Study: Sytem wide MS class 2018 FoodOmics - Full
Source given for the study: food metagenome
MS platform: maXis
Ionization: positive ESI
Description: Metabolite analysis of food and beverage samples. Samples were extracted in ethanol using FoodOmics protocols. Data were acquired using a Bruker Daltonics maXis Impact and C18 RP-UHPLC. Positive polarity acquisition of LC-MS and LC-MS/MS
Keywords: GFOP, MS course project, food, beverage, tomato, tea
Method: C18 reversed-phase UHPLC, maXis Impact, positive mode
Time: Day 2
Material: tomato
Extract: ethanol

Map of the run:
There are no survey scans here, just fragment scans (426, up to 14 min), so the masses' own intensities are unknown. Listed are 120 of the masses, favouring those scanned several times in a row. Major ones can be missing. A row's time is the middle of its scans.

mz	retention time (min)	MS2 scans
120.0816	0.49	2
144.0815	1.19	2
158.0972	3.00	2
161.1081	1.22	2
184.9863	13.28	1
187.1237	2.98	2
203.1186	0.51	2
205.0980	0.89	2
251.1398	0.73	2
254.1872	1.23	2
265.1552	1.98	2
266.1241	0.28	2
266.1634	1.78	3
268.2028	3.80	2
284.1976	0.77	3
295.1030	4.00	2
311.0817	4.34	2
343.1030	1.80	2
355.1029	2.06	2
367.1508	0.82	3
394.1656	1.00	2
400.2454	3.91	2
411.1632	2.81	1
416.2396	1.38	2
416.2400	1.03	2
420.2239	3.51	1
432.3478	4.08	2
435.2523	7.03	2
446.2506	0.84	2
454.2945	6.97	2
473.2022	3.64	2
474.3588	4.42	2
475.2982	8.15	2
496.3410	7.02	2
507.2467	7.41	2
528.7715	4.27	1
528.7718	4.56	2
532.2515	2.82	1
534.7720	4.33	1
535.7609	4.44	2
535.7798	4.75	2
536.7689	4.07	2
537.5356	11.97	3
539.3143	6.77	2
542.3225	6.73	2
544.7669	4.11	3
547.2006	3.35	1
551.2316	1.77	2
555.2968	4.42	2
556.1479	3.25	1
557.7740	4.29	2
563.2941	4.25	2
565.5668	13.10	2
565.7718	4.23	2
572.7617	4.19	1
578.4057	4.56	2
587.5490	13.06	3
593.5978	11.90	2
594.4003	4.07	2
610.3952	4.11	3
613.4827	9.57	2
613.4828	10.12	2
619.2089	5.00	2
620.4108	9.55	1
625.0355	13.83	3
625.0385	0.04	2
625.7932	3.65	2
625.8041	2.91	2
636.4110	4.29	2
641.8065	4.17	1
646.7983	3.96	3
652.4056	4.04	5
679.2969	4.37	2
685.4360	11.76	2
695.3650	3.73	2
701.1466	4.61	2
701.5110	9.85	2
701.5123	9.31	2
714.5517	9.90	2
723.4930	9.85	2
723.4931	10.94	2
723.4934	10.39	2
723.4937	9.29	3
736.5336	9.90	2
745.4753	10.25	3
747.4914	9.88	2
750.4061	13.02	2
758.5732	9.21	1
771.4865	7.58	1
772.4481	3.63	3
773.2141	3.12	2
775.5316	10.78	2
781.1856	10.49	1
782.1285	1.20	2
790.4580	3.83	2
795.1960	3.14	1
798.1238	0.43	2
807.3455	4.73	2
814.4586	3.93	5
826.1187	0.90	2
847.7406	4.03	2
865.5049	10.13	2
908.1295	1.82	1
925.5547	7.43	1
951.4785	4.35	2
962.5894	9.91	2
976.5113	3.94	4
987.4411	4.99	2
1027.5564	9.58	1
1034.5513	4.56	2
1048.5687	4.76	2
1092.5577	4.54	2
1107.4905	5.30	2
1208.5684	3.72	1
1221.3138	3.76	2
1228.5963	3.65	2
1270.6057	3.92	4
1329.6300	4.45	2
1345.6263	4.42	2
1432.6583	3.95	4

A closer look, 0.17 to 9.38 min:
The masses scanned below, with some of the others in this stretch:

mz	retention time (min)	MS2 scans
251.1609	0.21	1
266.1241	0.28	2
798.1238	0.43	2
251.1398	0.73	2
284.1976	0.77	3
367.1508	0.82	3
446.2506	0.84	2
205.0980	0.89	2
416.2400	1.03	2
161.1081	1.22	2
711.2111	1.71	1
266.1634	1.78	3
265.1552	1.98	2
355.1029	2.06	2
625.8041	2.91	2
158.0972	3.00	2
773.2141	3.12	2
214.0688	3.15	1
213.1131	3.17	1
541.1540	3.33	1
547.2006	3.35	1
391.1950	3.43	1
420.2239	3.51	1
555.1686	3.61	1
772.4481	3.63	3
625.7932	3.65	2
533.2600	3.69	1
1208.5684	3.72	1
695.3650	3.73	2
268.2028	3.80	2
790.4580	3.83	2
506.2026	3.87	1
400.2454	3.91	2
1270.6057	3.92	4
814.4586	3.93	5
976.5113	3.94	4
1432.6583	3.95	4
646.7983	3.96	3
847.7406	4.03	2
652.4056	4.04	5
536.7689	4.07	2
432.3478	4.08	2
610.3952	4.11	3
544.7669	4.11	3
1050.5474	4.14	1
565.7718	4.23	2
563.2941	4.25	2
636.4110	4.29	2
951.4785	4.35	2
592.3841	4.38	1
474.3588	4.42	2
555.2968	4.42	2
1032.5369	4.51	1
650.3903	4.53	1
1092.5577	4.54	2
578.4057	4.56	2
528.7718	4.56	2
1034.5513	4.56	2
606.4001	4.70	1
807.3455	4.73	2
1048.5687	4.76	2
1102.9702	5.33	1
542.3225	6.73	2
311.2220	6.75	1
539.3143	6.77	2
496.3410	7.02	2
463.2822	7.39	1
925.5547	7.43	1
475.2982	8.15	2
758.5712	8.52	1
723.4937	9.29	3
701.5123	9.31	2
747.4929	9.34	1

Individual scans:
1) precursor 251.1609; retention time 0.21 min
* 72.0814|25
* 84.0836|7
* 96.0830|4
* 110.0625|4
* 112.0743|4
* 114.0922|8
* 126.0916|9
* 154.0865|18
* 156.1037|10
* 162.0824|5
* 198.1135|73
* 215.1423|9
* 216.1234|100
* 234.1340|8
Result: Ion C10H23N2O5+, likely [M+H]+ of C10H22N2O5; structure open. (p = 0.99).
Fragment ions:
- 72.0814 = C4H10N+
- 114.0922 = C6H12NO+
- 126.0916 = C7H12NO+
- 154.0865 = C8H12NO2+
- 156.1037 = C8H14NO2+
- 198.1135 = C10H16NO3+
- 216.1234 = C10H18NO4+
- 234.1340 = C10H20NO5+
Structure candidates for C10H22N2O5 [M+H]+, most likely first:
- NCCCCNCC(=O)C(O)C(O)C(O)CO (in silico), p=0.10
- NCCCCNCC1(O)OCC(O)C(O)C1O (in silico), p=0.06
- NCCCCNC(C=O)C(O)C(O)C(O)CO (in silico), p=0.04
- something else, p=0.80

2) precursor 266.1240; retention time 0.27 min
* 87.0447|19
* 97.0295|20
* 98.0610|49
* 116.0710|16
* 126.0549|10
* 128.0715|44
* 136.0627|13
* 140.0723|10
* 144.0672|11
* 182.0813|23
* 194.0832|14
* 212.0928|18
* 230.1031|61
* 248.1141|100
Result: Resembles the [M+H]+ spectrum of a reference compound (O=CC(NCC(O)C(O)CO)C(O)C(O)C(O)CO, m/z 284.1340); the precursor differs by -H2O. That gives C10H20NO7+. The formula is firmer than the structure.
Fragment ions:
- 87.0447 = C4H7O2+
- 97.0295 = C5H5O2+
- 98.0610 = C5H8NO+
- 116.0710 = C5H10NO2+
- 126.0549 = C6H8NO2+
- 128.0715 = C6H10NO2+
- 140.0723 = C7H10NO2+
- 144.0672 = C6H10NO3+
- 182.0813 = C9H12NO3+
- 194.0832 = C10H12NO3+
- 212.0928 = C10H14NO4+
- 230.1031 = C10H16NO5+
- 248.1141 = C10H18NO6+

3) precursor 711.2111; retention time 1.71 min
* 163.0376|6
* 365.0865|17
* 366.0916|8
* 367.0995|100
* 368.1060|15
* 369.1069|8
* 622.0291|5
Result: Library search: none. Ranked ion formulas (unconfirmed): C30H40NaO18+, score 0.30.

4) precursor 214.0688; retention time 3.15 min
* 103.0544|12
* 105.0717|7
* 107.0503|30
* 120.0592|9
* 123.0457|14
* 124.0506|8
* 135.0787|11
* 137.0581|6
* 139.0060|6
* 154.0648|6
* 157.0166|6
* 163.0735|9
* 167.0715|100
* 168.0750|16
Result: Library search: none. Formula: undetermined. By mass alone: 124.0506 C5H6N3O+, 103.0544 C8H7+.

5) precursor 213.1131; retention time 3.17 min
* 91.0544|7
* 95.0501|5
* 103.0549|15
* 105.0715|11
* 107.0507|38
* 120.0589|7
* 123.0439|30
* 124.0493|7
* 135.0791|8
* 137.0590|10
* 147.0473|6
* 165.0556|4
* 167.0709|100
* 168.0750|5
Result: Ion C11H17O4+, likely [M+H]+ of C11H16O4; structure open. (p = 0.99).
Fragment ions:
- 91.0544 = C7H7+
- 95.0501 = C6H7O+
- 103.0549 = C8H7+
- 105.0715 = C8H9+
- 107.0507 = C7H7O+
- 123.0439 = C7H7O2+
- 165.0556 = C9H9O3+
- 167.0709 = C9H11O3+

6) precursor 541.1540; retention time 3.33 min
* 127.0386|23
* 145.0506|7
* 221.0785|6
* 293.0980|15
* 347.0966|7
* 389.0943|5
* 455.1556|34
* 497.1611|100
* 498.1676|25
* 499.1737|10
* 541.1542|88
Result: Ion C22H30NaO14+, likely [M+Na]+ of C22H30O14; structure open.

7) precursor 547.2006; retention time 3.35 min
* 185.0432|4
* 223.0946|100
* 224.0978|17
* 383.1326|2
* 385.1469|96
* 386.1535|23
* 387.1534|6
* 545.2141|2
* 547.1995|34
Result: Ion C22H36NaO14+, likely [M+Na]+ of C22H36O14; structure open. (p = 0.98).
Fragment ions:
- 185.0432 = C6H10NaO5+
- 223.0946 = C10H16NaO4+
- 385.1469 = C16H26NaO9+
- 547.1995 = C22H36NaO14+ (precursor)

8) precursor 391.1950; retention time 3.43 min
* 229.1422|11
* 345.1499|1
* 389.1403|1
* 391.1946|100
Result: Best ion formula, uncertain: C16H32NaO9+. (p = 0.59).
Fragment ions:
- 229.1422 = C10H22NaO4+
- 391.1946 = C16H32NaO9+ (precursor)

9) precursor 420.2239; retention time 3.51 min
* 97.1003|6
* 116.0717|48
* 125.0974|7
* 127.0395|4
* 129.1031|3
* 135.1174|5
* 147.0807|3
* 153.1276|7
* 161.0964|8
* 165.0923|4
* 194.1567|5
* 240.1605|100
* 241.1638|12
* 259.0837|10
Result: Ion C19H34NO9+, likely [M+H]+ of C19H33NO9; structure open. (p = 0.95).
Fragment ions:
- 116.0717 = C5H10NO2+
- 125.0974 = C8H13O+
- 135.1174 = C10H15+
- 153.1276 = C10H17O+
- 161.0964 = C11H13O+
- 165.0923 = C10H13O2+
- 240.1605 = C13H22NO3+
- 259.0837 = C11H15O7+

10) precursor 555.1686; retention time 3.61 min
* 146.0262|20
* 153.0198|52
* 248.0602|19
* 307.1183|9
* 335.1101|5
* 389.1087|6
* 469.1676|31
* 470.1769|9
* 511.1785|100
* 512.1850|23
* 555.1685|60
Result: Ion C23H32NaO14+, likely [M+Na]+ of C23H32O14; structure open. (p = 0.98).
Fragment ions:
- 153.0198 = C7H5O4+
- 335.1101 = C15H20NaO7+
- 469.1676 = C20H30NaO11+
- 511.1785 = C22H32NaO12+
- 555.1685 = C23H32NaO14+ (precursor)

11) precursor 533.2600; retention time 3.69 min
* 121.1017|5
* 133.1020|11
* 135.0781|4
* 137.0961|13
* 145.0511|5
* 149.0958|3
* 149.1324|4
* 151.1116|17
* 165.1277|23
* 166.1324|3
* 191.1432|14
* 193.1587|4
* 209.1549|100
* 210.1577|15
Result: The ion is C25H41O12+. (p = 0.99). Likely class: Fatty Acyls.
Fragment ions:
- 121.1017 = C9H13+
- 133.1020 = C10H13+
- 137.0961 = C9H13O+
- 145.0511 = C6H9O4+
- 151.1116 = C10H15O+
- 165.1277 = C11H17O+
- 191.1432 = C13H19O+
- 209.1549 = C13H21O2+

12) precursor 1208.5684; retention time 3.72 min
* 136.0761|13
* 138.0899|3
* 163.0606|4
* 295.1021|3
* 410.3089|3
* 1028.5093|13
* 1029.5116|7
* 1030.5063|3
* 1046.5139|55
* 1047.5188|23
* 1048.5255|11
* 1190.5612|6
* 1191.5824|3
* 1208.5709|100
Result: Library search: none. Formula: undetermined. Losses from the precursor: H2O to 1190.5612, C6H10O5 to 1046.5139, C6H12O6 to 1028.5093.

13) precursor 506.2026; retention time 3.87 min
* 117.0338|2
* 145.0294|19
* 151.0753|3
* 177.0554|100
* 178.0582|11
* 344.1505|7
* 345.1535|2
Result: The ion is C25H32NO10+. (p = 0.99).
Fragment ions:
- 145.0294 = C9H5O2+
- 177.0554 = C10H9O3+
- 344.1505 = C19H22NO5+

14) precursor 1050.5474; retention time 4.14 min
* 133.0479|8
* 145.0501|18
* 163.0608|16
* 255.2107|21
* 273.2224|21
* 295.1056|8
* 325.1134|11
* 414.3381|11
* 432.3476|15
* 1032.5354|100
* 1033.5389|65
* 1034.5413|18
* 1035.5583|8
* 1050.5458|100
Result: Ion C50H84NO22+, likely [M+H]+ of C50H83NO22; structure open. (p = 0.97).
Fragment ions:
- 145.0501 = C6H9O4+
- 163.0608 = C6H11O5+
- 255.2107 = C19H27+
- 273.2224 = C19H29O+
- 325.1134 = C12H21O10+
- 414.3381 = C27H44NO2+
- 432.3476 = C27H46NO3+
- 1032.5354 = C50H82NO21+
- 1050.5458 = C50H84NO22+ (precursor)
Structure candidates for C50H83NO22 [M+H]+, most likely first:
- Lycoperoside H, CC1CNC2C(C)C3C(CC4C5CCC6CC(OC7OC(CO)C(OC8OC(CO)C(O)C(OC9OCC(O)C(O)C9O)C8OC8OC(CO)C(O)C(O)C8O)C(O)C7O)CCC6(C)C5CCC43C)OC2(O)C1, p=0.18
- CC1CNC2(OC3CC4C5CCC6CC(OC7OC(CO)C(OC8OC(CO)C(O)C(OC9OCC(O)C(O)C9O)C8OC8OC(CO)C(O)C(O)C8O)C(O)C7O)CCC6(C)C5CCC4(C)C3C2C)C(O)C1 (in silico), p=0.15
- something else, p=0.67

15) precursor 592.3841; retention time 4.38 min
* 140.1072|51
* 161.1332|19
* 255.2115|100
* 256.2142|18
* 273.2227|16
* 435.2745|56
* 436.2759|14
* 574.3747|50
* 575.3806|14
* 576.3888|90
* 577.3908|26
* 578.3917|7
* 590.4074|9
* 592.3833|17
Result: Ion C33H54NO8+, likely [M+H]+ of C33H53NO8; structure open. (p = 0.91).
Fragment ions:
- 140.1072 = C8H14NO+
- 161.1332 = C12H17+
- 255.2115 = C19H27+
- 273.2227 = C19H29O+
- 435.2745 = C25H39O6+
- 574.3747 = C33H52NO7+
- 592.3833 = C33H54NO8+ (precursor)

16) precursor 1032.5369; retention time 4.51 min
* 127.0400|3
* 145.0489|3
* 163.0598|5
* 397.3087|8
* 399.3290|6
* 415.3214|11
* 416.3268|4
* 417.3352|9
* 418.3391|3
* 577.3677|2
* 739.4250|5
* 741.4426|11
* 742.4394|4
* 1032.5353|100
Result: [M+H]+ of C50H81NO21; a weak lead is Dehydrotomatine, CC1CCC2(NC1)OC1CC3C4CC=C5CC(OC6OC(CO)C(OC7OC(CO)C(O)C(OC8OCC(O)C(O)C8O)C7OC7OC(CO)C(O)C(O)C7O)C(O)C6O)CCC5(C)C4CCC3(C)C1C2C or something close to it. (p = 0.57).
Fragment ions:
- 127.0400 = C6H7O3+
- 163.0598 = C6H11O5+
- 399.3290 = C27H43O2+
- 415.3214 = C27H43O3+
- 577.3677 = C32H51NO8+•
- 741.4426 = C39H65O13+
- 742.4394 = C38H64NO13+
- 1032.5353 = C50H82NO21+ (precursor)

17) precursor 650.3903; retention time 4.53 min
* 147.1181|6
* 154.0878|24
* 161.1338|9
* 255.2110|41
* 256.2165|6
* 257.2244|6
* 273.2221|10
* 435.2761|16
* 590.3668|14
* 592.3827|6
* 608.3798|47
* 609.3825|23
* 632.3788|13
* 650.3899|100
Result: Best ion formula, uncertain: C35H56NO10+. (p = 0.74).
Fragment ions:
- 147.1181 = C11H15+
- 154.0878 = C8H12NO2+
- 161.1338 = C12H17+
- 255.2110 = C19H27+
- 273.2221 = C19H29O+
- 435.2761 = C25H39O6+
- 608.3798 = C33H54NO9+
- 632.3788 = C35H54NO9+
- 650.3899 = C35H56NO10+ (precursor)

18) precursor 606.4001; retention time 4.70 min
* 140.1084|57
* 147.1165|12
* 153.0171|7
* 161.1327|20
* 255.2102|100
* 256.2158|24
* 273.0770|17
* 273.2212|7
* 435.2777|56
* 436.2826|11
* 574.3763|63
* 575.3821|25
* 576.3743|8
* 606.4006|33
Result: Ion C34H56NO8+, likely [M+H]+ of C34H55NO8; structure open. (p = 0.96).
Fragment ions:
- 140.1084 = C8H14NO+
- 147.1165 = C11H15+
- 161.1327 = C12H17+
- 255.2102 = C19H27+
- 273.0770 = C15H13O5+
- 273.2212 = C19H29O+
- 435.2777 = C25H39O6+
- 574.3763 = C33H52NO7+
- 606.4006 = C34H56NO8+ (precursor)

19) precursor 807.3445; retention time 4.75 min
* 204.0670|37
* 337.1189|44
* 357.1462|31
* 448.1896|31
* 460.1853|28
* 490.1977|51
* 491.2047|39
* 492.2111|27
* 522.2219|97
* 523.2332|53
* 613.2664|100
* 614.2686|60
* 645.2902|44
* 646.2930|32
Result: Ion C41H51N4O13+, likely [M+H]+ of C41H50N4O13; structure open. (p = 0.94).
Fragment ions:
- 204.0670 = C11H10NO3+
- 337.1189 = C19H17N2O4+
- 357.1462 = C19H21N2O5+
- 448.1896 = C25H26N3O5+
- 460.1853 = C20H30NO11+
- 491.2047 = C24H31N2O9+
- 492.2111 = C21H34NO12+
- 522.2219 = C22H36NO13+
- 614.2686 = C38H36N3O5+
- 645.2902 = C34H45O12+
Structure candidates for C41H50N4O13 [M+H]+, most likely first:
- C=CC1=C(C)C(Cc2[nH]c(C3c4[nH]c(Cc5[nH]c(C=O)c(C)c5CCOC5OC(CO)C(O)C(O)C5O)c(C)c4C(=O)C3C(=O)OC)c(CCC(=O)O)c2C)NC1=O, p=0.50
- something else, p=0.50

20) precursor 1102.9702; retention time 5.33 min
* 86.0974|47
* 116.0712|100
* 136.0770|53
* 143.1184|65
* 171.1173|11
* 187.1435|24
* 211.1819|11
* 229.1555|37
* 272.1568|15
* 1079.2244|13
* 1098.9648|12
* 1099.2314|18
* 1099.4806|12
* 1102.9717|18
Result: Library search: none. Formula: undetermined. By mass alone: 171.1173 C13H15+, 136.0770 C8H10NO+, 116.0712 C5H10NO2+, 86.0974 C5H12N+. Commonly read as 136.0770 (tyrosine immonium), 86.0974 (leucine or isoleucine immonium), though other structures fit.

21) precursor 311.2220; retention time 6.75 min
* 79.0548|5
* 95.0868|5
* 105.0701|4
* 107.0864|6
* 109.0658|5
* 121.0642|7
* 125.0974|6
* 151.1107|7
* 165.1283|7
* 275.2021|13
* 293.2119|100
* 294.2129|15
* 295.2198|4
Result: The ion is C18H31O4+. (p = 0.98).
Fragment ions:
- 79.0548 = C6H7+
- 95.0868 = C7H11+
- 107.0864 = C8H11+
- 109.0658 = C7H9O+
- 125.0974 = C8H13O+
- 165.1283 = C11H17O+
- 275.2021 = C18H27O2+
- 293.2119 = C18H29O3+

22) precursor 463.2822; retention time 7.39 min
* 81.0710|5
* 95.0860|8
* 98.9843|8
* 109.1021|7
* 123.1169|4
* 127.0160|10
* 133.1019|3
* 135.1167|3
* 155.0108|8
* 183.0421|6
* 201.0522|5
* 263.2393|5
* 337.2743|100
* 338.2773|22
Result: [M+H]+ of C23H43O7P; a weak lead is CCCCCC=CCC=CCCCCCCCC(=O)OCC(O)COP(=O)(O)OCC or something close to it. (p = 0.53).
Fragment ions:
- 81.0710 = C6H9+
- 95.0860 = C7H11+
- 98.9843 = H4O4P+
- 109.1021 = C8H13+
- 127.0160 = C2H8O4P+
- 155.0108 = C3H8O5P+
- 183.0421 = C5H12O5P+
- 201.0522 = C5H14O6P+
- 263.2393 = C18H31O+
- 337.2743 = C21H37O3+
Structure candidates for C23H43O7P [M+H]+, most likely first:
- CCCCCC=CCC=CCCCCCCCC(=O)OCC(O)COP(=O)(O)OCC, p=0.41
- CCCCCC=CCC=CCCCCCCCC(=O)OC(CO)COP(=O)(O)OCC (in silico), p=0.05
- something else, p=0.54

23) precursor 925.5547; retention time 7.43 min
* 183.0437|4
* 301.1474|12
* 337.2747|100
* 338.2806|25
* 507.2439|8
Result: Appears at about the same time as scan 22, and the two masses fit one molecule, C23H43O7P, as [M+H]+ there and [2M+H]+ here. That would make the ion C46H87O14P2+.
Fragment ions:
- 337.2747 = C21H37O3+

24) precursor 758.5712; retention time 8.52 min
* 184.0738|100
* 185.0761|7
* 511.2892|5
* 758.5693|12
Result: Ion C42H81NO8P+, likely [M+H]+ of C42H80NO8P; structure open. (p = 0.97). Likely class: Glycerophospholipids.
Fragment ions:
- 184.0738 = C5H15NO4P+
- 758.5693 = C42H81NO8P+ (precursor)

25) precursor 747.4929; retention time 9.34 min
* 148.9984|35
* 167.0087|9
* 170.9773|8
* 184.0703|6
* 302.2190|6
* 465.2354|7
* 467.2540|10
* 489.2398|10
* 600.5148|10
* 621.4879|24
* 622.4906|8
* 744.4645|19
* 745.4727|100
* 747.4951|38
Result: The ion is C41H73NaO8P+.

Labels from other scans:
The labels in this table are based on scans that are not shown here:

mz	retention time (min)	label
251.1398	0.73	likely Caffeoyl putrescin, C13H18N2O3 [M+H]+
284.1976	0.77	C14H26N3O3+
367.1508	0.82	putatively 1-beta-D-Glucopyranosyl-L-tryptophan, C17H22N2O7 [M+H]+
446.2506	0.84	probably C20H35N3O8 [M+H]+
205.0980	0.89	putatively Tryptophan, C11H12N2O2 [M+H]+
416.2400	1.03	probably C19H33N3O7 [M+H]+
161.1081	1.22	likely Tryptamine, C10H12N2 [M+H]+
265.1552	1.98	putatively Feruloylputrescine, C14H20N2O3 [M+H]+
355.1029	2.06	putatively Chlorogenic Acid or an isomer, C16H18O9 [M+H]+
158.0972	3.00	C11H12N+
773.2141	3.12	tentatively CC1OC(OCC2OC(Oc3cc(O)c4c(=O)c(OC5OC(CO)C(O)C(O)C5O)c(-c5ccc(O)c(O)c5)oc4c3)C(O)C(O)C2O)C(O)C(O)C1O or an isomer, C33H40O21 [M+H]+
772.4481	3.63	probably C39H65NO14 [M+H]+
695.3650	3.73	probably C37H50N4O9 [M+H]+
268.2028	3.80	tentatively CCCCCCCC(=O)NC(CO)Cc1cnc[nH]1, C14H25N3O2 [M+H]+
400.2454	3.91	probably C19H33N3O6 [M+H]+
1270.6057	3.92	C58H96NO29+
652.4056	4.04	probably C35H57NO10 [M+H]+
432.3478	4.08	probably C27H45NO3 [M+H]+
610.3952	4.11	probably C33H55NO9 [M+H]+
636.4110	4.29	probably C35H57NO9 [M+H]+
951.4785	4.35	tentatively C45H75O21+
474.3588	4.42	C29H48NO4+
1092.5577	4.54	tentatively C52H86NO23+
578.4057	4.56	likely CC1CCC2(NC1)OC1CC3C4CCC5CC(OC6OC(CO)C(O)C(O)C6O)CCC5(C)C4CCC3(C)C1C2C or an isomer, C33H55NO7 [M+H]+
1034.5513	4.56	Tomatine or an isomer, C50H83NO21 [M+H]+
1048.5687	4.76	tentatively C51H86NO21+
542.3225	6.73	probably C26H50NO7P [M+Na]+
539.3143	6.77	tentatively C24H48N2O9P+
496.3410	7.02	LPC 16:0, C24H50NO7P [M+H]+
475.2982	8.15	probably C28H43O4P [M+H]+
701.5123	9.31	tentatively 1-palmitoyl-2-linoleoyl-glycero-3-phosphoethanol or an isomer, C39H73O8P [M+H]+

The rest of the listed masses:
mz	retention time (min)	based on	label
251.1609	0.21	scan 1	probably C10H22N2O5 [M+H]+
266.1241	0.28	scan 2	C10H20NO7+
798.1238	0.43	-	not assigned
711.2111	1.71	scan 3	not assigned
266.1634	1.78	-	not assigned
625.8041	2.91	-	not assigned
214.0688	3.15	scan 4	not assigned
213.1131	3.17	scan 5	probably C11H16O4 [M+H]+
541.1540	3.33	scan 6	probably C22H30O14 [M+Na]+
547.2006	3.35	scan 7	probably C22H36O14 [M+Na]+
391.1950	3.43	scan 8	tentatively C16H32NaO9+
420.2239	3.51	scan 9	probably C19H33NO9 [M+H]+
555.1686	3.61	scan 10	probably C23H32O14 [M+Na]+
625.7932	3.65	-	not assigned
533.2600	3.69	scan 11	C25H41O12+
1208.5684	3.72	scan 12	not assigned
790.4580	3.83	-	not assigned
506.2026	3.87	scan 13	C25H32NO10+
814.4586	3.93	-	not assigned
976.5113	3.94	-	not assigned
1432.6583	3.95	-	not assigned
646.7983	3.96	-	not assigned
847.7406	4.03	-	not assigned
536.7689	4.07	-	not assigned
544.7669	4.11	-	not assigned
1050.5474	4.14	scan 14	probably C50H83NO22 [M+H]+
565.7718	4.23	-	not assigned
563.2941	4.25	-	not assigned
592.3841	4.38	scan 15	probably C33H53NO8 [M+H]+
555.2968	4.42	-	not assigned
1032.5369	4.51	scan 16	tentatively Dehydrotomatine or an isomer, C50H81NO21 [M+H]+
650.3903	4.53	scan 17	tentatively C35H56NO10+
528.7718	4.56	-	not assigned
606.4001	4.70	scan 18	probably C34H55NO8 [M+H]+
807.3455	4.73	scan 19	probably C41H50N4O13 [M+H]+
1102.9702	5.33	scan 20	not assigned
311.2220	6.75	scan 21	C18H31O4+
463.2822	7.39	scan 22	tentatively CCCCCC=CCC=CCCCCCCCC(=O)OCC(O)COP(=O)(O)OCC or an isomer, C23H43O7P [M+H]+
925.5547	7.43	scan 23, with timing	probably [2M+H]+ of the molecule that gives 463.2822 (tentatively CCCCCC=CCC=CCCCCCCCC(=O)OCC(O)COP(=O)(O)OCC or an isomer)
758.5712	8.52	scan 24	probably C42H80NO8P [M+H]+
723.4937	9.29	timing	probably [M+Na]+ of the molecule that gives 701.5123 (C39H73O8P)
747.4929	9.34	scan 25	probably C41H73NaO8P+

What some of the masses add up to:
- At 7.39 min, 2 masses probably come from one molecule, tentatively CCCCCC=CCC=CCCCCCCCC(=O)OCC(O)COP(=O)(O)OCC or an isomer (C23H43O7P): 463.2822 [M+H]+ and 925.5547 [2M+H]+.
- At 9.31 min, 2 masses probably come from one molecule, tentatively 1-palmitoyl-2-linoleoyl-glycero-3-phosphoethanol or an isomer (C39H73O8P): 701.5123 [M+H]+ and 723.4937 [M+Na]+.